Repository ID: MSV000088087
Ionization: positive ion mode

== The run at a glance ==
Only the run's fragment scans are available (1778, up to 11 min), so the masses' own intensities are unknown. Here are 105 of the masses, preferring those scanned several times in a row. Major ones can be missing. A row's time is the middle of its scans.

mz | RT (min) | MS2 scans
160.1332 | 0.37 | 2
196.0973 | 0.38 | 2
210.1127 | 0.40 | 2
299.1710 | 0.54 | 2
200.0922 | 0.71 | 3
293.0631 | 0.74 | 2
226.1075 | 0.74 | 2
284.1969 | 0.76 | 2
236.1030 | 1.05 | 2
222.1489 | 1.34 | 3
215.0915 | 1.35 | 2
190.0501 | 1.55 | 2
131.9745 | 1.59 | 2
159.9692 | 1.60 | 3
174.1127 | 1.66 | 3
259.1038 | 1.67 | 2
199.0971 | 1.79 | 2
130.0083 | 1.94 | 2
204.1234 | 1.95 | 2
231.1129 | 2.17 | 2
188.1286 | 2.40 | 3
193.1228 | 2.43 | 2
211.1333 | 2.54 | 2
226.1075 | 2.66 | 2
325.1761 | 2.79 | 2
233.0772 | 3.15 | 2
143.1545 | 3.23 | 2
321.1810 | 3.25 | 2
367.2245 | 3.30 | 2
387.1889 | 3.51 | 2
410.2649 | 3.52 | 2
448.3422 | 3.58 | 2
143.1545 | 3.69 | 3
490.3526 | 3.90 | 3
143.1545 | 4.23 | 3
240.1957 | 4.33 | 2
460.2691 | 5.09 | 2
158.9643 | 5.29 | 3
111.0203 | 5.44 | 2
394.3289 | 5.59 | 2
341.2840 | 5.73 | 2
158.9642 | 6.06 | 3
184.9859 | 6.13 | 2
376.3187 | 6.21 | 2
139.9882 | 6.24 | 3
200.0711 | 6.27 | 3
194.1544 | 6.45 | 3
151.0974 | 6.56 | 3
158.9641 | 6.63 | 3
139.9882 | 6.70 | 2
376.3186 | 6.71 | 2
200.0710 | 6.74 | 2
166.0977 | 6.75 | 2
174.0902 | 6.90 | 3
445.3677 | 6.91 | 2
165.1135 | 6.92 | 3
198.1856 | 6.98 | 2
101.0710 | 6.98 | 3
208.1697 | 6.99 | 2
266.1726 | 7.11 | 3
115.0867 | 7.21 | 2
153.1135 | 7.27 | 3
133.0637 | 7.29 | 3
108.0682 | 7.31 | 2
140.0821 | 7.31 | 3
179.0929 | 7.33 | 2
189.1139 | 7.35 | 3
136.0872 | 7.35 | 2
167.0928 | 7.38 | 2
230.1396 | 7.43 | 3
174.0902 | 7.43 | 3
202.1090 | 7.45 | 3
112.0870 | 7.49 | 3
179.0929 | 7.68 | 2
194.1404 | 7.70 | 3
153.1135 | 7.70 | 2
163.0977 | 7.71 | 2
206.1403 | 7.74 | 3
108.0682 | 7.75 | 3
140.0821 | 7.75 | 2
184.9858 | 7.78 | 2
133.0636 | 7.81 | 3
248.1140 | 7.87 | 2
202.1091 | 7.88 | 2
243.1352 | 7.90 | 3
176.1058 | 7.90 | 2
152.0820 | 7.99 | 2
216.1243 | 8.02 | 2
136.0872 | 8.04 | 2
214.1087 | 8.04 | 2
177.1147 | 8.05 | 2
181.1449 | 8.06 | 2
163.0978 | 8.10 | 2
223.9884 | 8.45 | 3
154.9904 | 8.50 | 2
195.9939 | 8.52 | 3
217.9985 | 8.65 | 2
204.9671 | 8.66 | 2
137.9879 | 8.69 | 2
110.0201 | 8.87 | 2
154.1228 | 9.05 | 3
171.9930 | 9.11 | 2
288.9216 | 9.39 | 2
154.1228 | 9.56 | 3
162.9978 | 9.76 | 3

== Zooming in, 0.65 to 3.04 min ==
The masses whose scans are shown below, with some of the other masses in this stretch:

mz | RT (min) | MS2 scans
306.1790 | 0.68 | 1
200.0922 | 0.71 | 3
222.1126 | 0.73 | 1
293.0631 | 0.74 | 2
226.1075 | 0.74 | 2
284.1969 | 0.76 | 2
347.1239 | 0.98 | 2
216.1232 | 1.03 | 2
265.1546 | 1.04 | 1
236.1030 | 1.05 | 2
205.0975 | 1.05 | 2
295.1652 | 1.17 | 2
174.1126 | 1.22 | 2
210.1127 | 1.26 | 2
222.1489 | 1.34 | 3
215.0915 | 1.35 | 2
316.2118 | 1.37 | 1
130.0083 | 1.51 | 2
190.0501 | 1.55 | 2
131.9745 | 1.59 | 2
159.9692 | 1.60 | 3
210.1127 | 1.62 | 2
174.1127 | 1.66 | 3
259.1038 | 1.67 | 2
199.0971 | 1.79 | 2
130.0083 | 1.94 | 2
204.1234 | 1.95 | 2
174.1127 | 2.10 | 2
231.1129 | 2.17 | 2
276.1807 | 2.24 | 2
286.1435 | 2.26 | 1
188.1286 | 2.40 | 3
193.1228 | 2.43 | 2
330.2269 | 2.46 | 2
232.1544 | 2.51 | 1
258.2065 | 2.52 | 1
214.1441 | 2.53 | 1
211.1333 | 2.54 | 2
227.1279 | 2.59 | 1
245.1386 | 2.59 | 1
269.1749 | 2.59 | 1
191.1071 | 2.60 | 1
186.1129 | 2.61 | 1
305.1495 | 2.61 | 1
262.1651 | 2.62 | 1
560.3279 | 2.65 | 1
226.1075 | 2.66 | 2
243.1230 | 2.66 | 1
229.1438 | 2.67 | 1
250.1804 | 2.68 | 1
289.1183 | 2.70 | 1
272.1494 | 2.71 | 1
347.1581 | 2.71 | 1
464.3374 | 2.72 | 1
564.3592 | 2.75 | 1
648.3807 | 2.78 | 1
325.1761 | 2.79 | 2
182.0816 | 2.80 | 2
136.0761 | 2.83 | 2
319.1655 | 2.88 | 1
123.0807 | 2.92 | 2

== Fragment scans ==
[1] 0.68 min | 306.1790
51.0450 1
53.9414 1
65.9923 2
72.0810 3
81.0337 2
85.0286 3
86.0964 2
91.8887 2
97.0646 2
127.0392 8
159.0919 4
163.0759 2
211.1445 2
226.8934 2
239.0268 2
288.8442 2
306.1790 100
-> Best ion formula, uncertain: C14H25N3NaO3+. Another ion of the same compound would help confirm this.
Assigned peaks: 72.0810: C4H10N+ | 81.0337: C5H5O+ | 85.0286: C4H5O2+ | 86.0964: C5H12N+ | 97.0646: C6H9O+ | 127.0392: C6H7O3+ | 159.0919: C10H11N2+ | 163.0759: C10H11O2+ | 211.1445: C11H19N2O2+ | 306.1790: C14H25N3NaO3+ (precursor)

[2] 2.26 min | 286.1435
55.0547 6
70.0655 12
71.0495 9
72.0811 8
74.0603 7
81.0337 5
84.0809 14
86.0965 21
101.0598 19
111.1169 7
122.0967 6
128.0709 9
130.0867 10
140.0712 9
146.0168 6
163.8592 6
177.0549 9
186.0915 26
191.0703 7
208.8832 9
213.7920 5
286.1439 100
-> C17H20NO3+; most likely C17H19NO3 as [M+H]+. No structure assigned.
Assigned peaks: 55.0547: C4H7+ | 70.0655: C4H8N+ | 71.0495: C4H7O+ | 72.0811: C4H10N+ | 74.0603: C3H8NO+ | 81.0337: C5H5O+ | 84.0809: C5H10N+ | 86.0965: C5H12N+ | 101.0598: C5H9O2+ | 111.1169: C8H15+ | 122.0967: C8H12N+ | 128.0709: C6H10NO2+ | 130.0867: C6H12NO2+ | 140.0712: C7H10NO2+ | 177.0549: C10H9O3+ | 186.0915: C12H12NO+ | 191.0703: C11H11O3+ | 286.1439: C17H20NO3+ (precursor)

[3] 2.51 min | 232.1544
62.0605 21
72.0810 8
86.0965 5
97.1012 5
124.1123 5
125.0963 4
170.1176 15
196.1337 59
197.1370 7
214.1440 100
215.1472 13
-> Composition C11H22NO4+; not identified further.
Assigned peaks: 62.0605: C2H8NO+ | 72.0810: C4H10N+ | 86.0965: C5H12N+ | 97.1012: C7H13+ | 124.1123: C8H14N+ | 125.0963: C8H13O+ | 170.1176: C9H16NO2+ | 196.1337: C11H18NO2+ | 214.1440: C11H20NO3+

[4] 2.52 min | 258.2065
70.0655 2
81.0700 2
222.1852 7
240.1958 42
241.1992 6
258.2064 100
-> C14H28NO3+; most likely C14H27NO3 as [M+H]+. No structure assigned.
Possible structures for C14H27NO3 [M+H]+ (probability): CC1NC(CCCCCCCC(=O)O)CCC1O 21% | other 79%
Assigned peaks: 70.0655: C4H8N+ | 81.0700: C6H9+ | 222.1852: C14H24NO+ | 240.1958: C14H26NO2+ | 258.2064: C14H28NO3+ (precursor)

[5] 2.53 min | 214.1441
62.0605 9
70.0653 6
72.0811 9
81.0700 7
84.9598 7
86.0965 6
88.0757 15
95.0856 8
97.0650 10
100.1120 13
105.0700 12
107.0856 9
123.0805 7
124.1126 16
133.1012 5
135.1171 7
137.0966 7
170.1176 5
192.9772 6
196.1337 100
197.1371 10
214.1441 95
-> Composition C11H20NO3+; not identified further.
Assigned peaks: 62.0605: C2H8NO+ | 70.0653: C4H8N+ | 72.0811: C4H10N+ | 81.0700: C6H9+ | 86.0965: C5H12N+ | 88.0757: C4H10NO+ | 95.0856: C7H11+ | 97.0650: C6H9O+ | 100.1120: C6H14N+ | 105.0700: C8H9+ | 107.0856: C8H11+ | 123.0805: C8H11O+ | 124.1126: C8H14N+ | 133.1012: C10H13+ | 135.1171: C10H15+ | 137.0966: C9H13O+ | 170.1176: C9H16NO2+ | 196.1337: C11H18NO2+ | 214.1441: C11H20NO3+ (precursor)

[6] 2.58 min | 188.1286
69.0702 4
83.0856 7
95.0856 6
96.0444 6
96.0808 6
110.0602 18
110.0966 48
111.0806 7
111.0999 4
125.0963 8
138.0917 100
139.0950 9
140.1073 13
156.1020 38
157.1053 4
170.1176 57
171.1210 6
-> C9H18NO3+; most likely C9H17NO3 as [M+H]+. No structure assigned.
Assigned peaks: 69.0702: C5H9+ | 83.0856: C6H11+ | 95.0856: C7H11+ | 96.0444: C5H6NO+ | 96.0808: C6H10N+ | 110.0602: C6H8NO+ | 110.0966: C7H12N+ | 111.0806: C7H11O+ | 125.0963: C8H13O+ | 138.0917: C8H12NO+ | 140.1073: C8H14NO+ | 156.1020: C8H14NO2+ | 170.1176: C9H16NO2+

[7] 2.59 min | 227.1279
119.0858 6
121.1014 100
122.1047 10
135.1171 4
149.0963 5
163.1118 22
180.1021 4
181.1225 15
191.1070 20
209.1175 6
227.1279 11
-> Composition C12H19O4+; not identified further.
Assigned peaks: 119.0858: C9H11+ | 121.1014: C9H13+ | 135.1171: C10H15+ | 149.0963: C10H13O+ | 163.1118: C11H15O+ | 181.1225: C11H17O2+ | 191.1070: C12H15O2+ | 209.1175: C12H17O3+ | 227.1279: C12H19O4+ (precursor)

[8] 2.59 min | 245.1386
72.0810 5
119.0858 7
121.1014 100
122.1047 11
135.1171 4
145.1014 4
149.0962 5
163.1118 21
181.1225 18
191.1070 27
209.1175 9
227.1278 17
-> C12H21O5+; most likely C12H20O5 as [M+H]+. No structure assigned.
Assigned peaks: 119.0858: C9H11+ | 121.1014: C9H13+ | 135.1171: C10H15+ | 145.1014: C11H13+ | 149.0962: C10H13O+ | 163.1118: C11H15O+ | 181.1225: C11H17O2+ | 191.1070: C12H15O2+ | 209.1175: C12H17O3+ | 227.1278: C12H19O4+

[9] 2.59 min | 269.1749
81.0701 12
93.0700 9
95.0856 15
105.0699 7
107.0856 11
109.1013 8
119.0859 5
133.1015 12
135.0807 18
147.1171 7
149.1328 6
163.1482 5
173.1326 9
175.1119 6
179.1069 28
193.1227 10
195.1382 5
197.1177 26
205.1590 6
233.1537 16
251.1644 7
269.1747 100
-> C15H25O4+; most likely C15H24O4 as [M+H]+. No structure assigned.
Assigned peaks: 81.0701: C6H9+ | 93.0700: C7H9+ | 95.0856: C7H11+ | 105.0699: C8H9+ | 107.0856: C8H11+ | 109.1013: C8H13+ | 119.0859: C9H11+ | 133.1015: C10H13+ | 135.0807: C9H11O+ | 147.1171: C11H15+ | 149.1328: C11H17+ | 163.1482: C12H19+ | 173.1326: C13H17+ | 175.1119: C12H15O+ | 179.1069: C11H15O2+ | 193.1227: C12H17O2+ | 195.1382: C12H19O2+ | 197.1177: C11H17O3+ | 205.1590: C14H21O+ | 233.1537: C15H21O2+ | 251.1644: C15H23O3+ | 269.1747: C15H25O4+ (precursor)

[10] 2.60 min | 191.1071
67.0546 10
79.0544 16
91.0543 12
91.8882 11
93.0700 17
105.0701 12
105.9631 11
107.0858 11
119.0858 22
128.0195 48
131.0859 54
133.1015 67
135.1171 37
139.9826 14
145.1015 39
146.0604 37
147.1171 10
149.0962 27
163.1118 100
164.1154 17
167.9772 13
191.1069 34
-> Composition C12H15O2+; not identified further.
Assigned peaks: 67.0546: C5H7+ | 79.0544: C6H7+ | 91.0543: C7H7+ | 93.0700: C7H9+ | 105.0701: C8H9+ | 107.0858: C8H11+ | 119.0858: C9H11+ | 131.0859: C10H11+ | 133.1015: C10H13+ | 135.1171: C10H15+ | 145.1015: C11H13+ | 147.1171: C11H15+ | 149.0962: C10H13O+ | 163.1118: C11H15O+ | 191.1069: C12H15O2+ (precursor)

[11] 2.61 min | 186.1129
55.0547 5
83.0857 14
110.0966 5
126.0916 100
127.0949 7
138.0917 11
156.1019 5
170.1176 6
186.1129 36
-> C9H16NO3+; most likely C9H15NO3 as [M+H]+. No structure assigned.
Assigned peaks: 55.0547: C4H7+ | 83.0857: C6H11+ | 110.0966: C7H12N+ | 126.0916: C7H12NO+ | 138.0917: C8H12NO+ | 156.1019: C8H14NO2+ | 186.1129: C9H16NO3+ (precursor)

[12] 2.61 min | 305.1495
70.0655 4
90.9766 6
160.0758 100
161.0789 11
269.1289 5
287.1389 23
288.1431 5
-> C16H21N2O4+; most likely C16H20N2O4 as [M+H]+. No structure assigned. Class: Indoles and derivatives.
Possible structures for C16H20N2O4 [M+H]+ (probability): O=C(O)CCCCC(=O)NCCc1c[nH]c2ccc(O)cc12 (in silico) 20% | other 80%
Assigned peaks: 70.0655: C4H8N+ | 160.0758: C10H10NO+ | 269.1289: C16H17N2O2+ | 287.1389: C16H19N2O3+

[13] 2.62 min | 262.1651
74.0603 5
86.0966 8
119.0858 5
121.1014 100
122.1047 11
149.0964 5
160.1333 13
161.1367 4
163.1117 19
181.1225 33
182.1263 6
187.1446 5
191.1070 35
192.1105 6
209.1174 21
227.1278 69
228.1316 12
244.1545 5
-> Elutes with scan 8, and the two masses fit one molecule, C12H20O5, as [M+H]+ there and [M+NH4]+ here. That would make the ion C12H24NO5+.
Assigned peaks: 119.0858: C9H11+ | 121.1014: C9H13+ | 149.0964: C10H13O+ | 160.1333: C8H18NO2+ | 163.1117: C11H15O+ | 181.1225: C11H17O2+ | 191.1070: C12H15O2+ | 209.1174: C12H17O3+ | 227.1278: C12H19O4+ | 244.1545: C12H22NO4+

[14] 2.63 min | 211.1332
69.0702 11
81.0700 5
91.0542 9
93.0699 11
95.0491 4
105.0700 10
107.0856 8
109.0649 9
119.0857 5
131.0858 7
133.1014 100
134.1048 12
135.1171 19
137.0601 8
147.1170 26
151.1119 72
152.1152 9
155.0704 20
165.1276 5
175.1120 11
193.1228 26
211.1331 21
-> Neutral formula C12H18O3 ([M+H]+); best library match Jasmonic acid, SMILES C1CC(=O)C(CC=CCC)C1CC(=O)O. No standard was run, so an isomer is possible. Compound class: Fatty Acyls.
Assigned peaks: 69.0702: C5H9+ | 81.0700: C6H9+ | 91.0542: C7H7+ | 93.0699: C7H9+ | 95.0491: C6H7O+ | 105.0700: C8H9+ | 107.0856: C8H11+ | 109.0649: C7H9O+ | 119.0857: C9H11+ | 131.0858: C10H11+ | 133.1014: C10H13+ | 137.0601: C8H9O2+ | 147.1170: C11H15+ | 151.1119: C10H15O+ | 155.0704: C8H11O3+ | 165.1276: C11H17O+ | 175.1120: C12H15O+ | 193.1228: C12H17O2+ | 211.1331: C12H19O3+ (precursor)

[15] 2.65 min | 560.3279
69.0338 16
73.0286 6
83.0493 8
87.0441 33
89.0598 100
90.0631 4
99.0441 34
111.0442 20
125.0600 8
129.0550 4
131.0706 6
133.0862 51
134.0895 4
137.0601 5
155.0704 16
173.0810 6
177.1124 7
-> C24H50NO13+; most likely C24H46O13 as [M+NH4]+. No structure assigned.
Assigned peaks: 69.0338: C4H5O+ | 73.0286: C3H5O2+ | 83.0493: C5H7O+ | 87.0441: C4H7O2+ | 89.0598: C4H9O2+ | 99.0441: C5H7O2+ | 111.0442: C6H7O2+ | 125.0600: C7H9O2+ | 129.0550: C6H9O3+ | 131.0706: C6H11O3+ | 133.0862: C6H13O3+ | 137.0601: C8H9O2+ | 155.0704: C8H11O3+ | 173.0810: C8H13O4+ | 177.1124: C8H17O4+

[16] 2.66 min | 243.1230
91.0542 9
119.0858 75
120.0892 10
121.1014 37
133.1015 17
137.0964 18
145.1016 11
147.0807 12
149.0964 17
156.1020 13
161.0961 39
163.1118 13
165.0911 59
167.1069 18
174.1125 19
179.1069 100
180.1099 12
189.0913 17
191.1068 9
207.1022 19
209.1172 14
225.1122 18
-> C12H19O5+; most likely C12H18O5 as [M+H]+. No structure assigned.
Assigned peaks: 91.0542: C7H7+ | 119.0858: C9H11+ | 121.1014: C9H13+ | 133.1015: C10H13+ | 137.0964: C9H13O+ | 145.1016: C11H13+ | 147.0807: C10H11O+ | 149.0964: C10H13O+ | 161.0961: C11H13O+ | 163.1118: C11H15O+ | 165.0911: C10H13O2+ | 167.1069: C10H15O2+ | 179.1069: C11H15O2+ | 189.0913: C12H13O2+ | 207.1022: C12H15O3+ | 225.1122: C12H17O4+

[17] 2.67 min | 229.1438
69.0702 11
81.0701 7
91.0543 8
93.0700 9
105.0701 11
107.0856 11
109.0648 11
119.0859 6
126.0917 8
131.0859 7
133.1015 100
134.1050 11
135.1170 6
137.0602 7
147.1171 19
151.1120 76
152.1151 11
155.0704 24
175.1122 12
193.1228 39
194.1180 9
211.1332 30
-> C12H21O4+; most likely C12H20O4 as [M+H]+. No structure assigned.
Possible structures for C12H20O4 [M+H]+ (probability): 11-hydroxy-9,10-dihydrojasmonic acid, CC(O)CCCC1C(=O)CCC1CC(=O)O 9% | 12-hydroxy-9,10-dihydrojasmonic acid, O=C(O)CC1CCC(=O)C1CCCCCO 6% | CCC(O)CCC1C(=O)CCC1CC(=O)O (in silico) 3% | other 82%
Assigned peaks: 69.0702: C5H9+ | 81.0701: C6H9+ | 91.0543: C7H7+ | 93.0700: C7H9+ | 105.0701: C8H9+ | 107.0856: C8H11+ | 109.0648: C7H9O+ | 119.0859: C9H11+ | 131.0859: C10H11+ | 133.1015: C10H13+ | 135.1170: C10H15+ | 147.1171: C11H15+ | 151.1120: C10H15O+ | 155.0704: C8H11O3+ | 175.1122: C12H15O+ | 193.1228: C12H17O2+ | 211.1332: C12H19O3+

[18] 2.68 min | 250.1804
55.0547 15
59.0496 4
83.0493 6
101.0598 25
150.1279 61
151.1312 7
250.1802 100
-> Composition C15H24NO2+; not identified further.
Assigned peaks: 55.0547: C4H7+ | 59.0496: C3H7O+ | 83.0493: C5H7O+ | 101.0598: C5H9O2+ | 150.1279: C10H16N+ | 250.1802: C15H24NO2+ (precursor)

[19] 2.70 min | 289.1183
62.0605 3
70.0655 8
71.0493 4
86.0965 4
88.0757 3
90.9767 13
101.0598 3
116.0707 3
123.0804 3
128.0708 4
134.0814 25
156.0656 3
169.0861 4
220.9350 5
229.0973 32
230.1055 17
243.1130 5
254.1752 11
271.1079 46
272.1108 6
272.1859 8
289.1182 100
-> C15H17N2O4+; most likely C15H16N2O4 as [M+H]+. No structure assigned.
Possible structures for C15H16N2O4 [M+H]+ (probability): O=C(O)CCc1cc2[nH]c(=O)c(=O)[nH]c2c2c1CCCC2 16% | C=C1C2=C(C(=O)C(C)=C(OC)C2=O)N2CC3C(N3C)C12O 7% | other 77%
Assigned peaks: 62.0605: C2H8NO+ | 70.0655: C4H8N+ | 71.0493: C4H7O+ | 86.0965: C5H12N+ | 88.0757: C4H10NO+ | 101.0598: C5H9O2+ | 116.0707: C5H10NO2+ | 123.0804: C8H11O+ | 128.0708: C6H10NO2+ | 134.0814: C5H12NO3+ | 156.0656: C7H10NO3+ | 169.0861: C9H13O3+ | 229.0973: C13H13N2O2+ | 230.1055: C13H14N2O2+• | 243.1130: C14H15N2O2+ | 271.1079: C15H15N2O3+ | 289.1182: C15H17N2O4+ (precursor)

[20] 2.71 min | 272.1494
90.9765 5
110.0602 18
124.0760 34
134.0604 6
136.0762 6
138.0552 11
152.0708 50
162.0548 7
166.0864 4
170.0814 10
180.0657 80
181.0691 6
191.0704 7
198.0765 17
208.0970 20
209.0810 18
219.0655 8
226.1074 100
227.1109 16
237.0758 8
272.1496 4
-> C13H22NO5+; most likely C13H21NO5 as [M+H]+. No structure assigned.
Assigned peaks: 110.0602: C6H8NO+ | 124.0760: C7H10NO+ | 134.0604: C8H8NO+ | 136.0762: C8H10NO+ | 138.0552: C7H8NO2+ | 152.0708: C8H10NO2+ | 166.0864: C9H12NO2+ | 170.0814: C8H12NO3+ | 191.0704: C11H11O3+ | 198.0765: C9H12NO4+ | 208.0970: C11H14NO3+ | 209.0810: C11H13O4+ | 226.1074: C11H16NO4+ | 272.1496: C13H22NO5+ (precursor)

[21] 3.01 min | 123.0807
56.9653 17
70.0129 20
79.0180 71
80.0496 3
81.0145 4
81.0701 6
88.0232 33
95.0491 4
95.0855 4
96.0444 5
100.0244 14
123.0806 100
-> C8H11O+; most likely C8H10O as [M+H]+. No structure assigned.

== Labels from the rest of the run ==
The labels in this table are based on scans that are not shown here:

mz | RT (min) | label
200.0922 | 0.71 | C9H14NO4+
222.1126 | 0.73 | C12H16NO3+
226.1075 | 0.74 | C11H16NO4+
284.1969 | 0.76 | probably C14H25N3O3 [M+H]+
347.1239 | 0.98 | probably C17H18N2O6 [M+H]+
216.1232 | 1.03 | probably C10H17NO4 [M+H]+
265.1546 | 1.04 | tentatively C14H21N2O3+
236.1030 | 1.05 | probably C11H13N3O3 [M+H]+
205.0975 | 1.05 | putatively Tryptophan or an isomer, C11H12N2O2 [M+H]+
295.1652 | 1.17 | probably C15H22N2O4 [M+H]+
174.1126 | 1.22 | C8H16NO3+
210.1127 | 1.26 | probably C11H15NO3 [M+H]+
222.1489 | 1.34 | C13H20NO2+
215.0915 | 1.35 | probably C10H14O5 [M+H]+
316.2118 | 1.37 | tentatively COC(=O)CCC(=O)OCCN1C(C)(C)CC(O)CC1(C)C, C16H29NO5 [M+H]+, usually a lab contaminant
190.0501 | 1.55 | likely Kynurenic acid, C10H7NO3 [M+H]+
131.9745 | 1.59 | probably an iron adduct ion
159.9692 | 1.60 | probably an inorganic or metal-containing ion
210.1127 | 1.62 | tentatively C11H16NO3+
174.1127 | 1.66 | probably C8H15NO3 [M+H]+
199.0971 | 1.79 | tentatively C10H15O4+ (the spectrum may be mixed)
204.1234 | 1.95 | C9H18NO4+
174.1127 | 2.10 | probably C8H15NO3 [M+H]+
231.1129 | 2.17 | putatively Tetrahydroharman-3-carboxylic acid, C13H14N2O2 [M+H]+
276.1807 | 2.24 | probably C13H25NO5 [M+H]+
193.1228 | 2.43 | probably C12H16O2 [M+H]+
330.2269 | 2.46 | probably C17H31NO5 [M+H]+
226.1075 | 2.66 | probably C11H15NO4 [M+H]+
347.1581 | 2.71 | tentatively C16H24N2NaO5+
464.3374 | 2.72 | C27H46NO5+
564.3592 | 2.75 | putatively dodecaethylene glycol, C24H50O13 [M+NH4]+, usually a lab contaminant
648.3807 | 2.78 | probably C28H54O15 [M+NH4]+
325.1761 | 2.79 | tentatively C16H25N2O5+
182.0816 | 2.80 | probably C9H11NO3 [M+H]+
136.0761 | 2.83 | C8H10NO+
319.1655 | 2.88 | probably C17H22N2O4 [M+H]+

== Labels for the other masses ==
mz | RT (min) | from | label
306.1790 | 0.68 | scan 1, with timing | probably [M+Na]+ of the molecule that gives 284.1969 (C14H25N3O3)
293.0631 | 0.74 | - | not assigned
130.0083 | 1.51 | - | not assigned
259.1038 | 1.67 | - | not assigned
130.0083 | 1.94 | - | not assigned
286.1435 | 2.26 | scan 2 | probably C17H19NO3 [M+H]+
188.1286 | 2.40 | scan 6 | probably C9H17NO3 [M+H]+
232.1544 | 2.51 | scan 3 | C11H22NO4+
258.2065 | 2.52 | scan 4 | probably C14H27NO3 [M+H]+
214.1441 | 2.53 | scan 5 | C11H20NO3+
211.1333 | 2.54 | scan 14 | putatively Jasmonic acid, C12H18O3 [M+H]+
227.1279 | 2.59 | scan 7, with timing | probably [M+H-H2O]+ of the molecule that gives 245.1386 (C12H20O5)
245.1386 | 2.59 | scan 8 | probably C12H20O5 [M+H]+
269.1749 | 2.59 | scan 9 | probably C15H24O4 [M+H]+
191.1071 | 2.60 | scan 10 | C12H15O2+
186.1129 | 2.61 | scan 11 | probably C9H15NO3 [M+H]+
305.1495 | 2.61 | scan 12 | probably C16H20N2O4 [M+H]+
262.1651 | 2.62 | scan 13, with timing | probably [M+NH4]+ of the molecule that gives 245.1386 (C12H20O5)
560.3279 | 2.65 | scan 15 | probably C24H46O13 [M+NH4]+
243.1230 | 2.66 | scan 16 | probably C12H18O5 [M+H]+
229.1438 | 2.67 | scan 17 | probably C12H20O4 [M+H]+
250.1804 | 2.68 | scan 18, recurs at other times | C15H24NO2+ (perhaps background, or a peak's tail)
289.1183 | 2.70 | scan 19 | probably C15H16N2O4 [M+H]+
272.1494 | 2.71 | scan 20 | probably C13H21NO5 [M+H]+
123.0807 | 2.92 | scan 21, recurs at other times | probably C8H10O [M+H]+ (perhaps background, or a peak's tail)

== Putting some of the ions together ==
- At 0.76 min, 2 masses probably come from one molecule, C14H25N3O3: 284.1969 [M+H]+ and 306.1790 [M+Na]+.
- At 2.59 min, 3 masses probably come from one molecule, C12H20O5: 245.1386 [M+H]+, 262.1651 [M+NH4]+ and 227.1279 [M+H-H2O]+.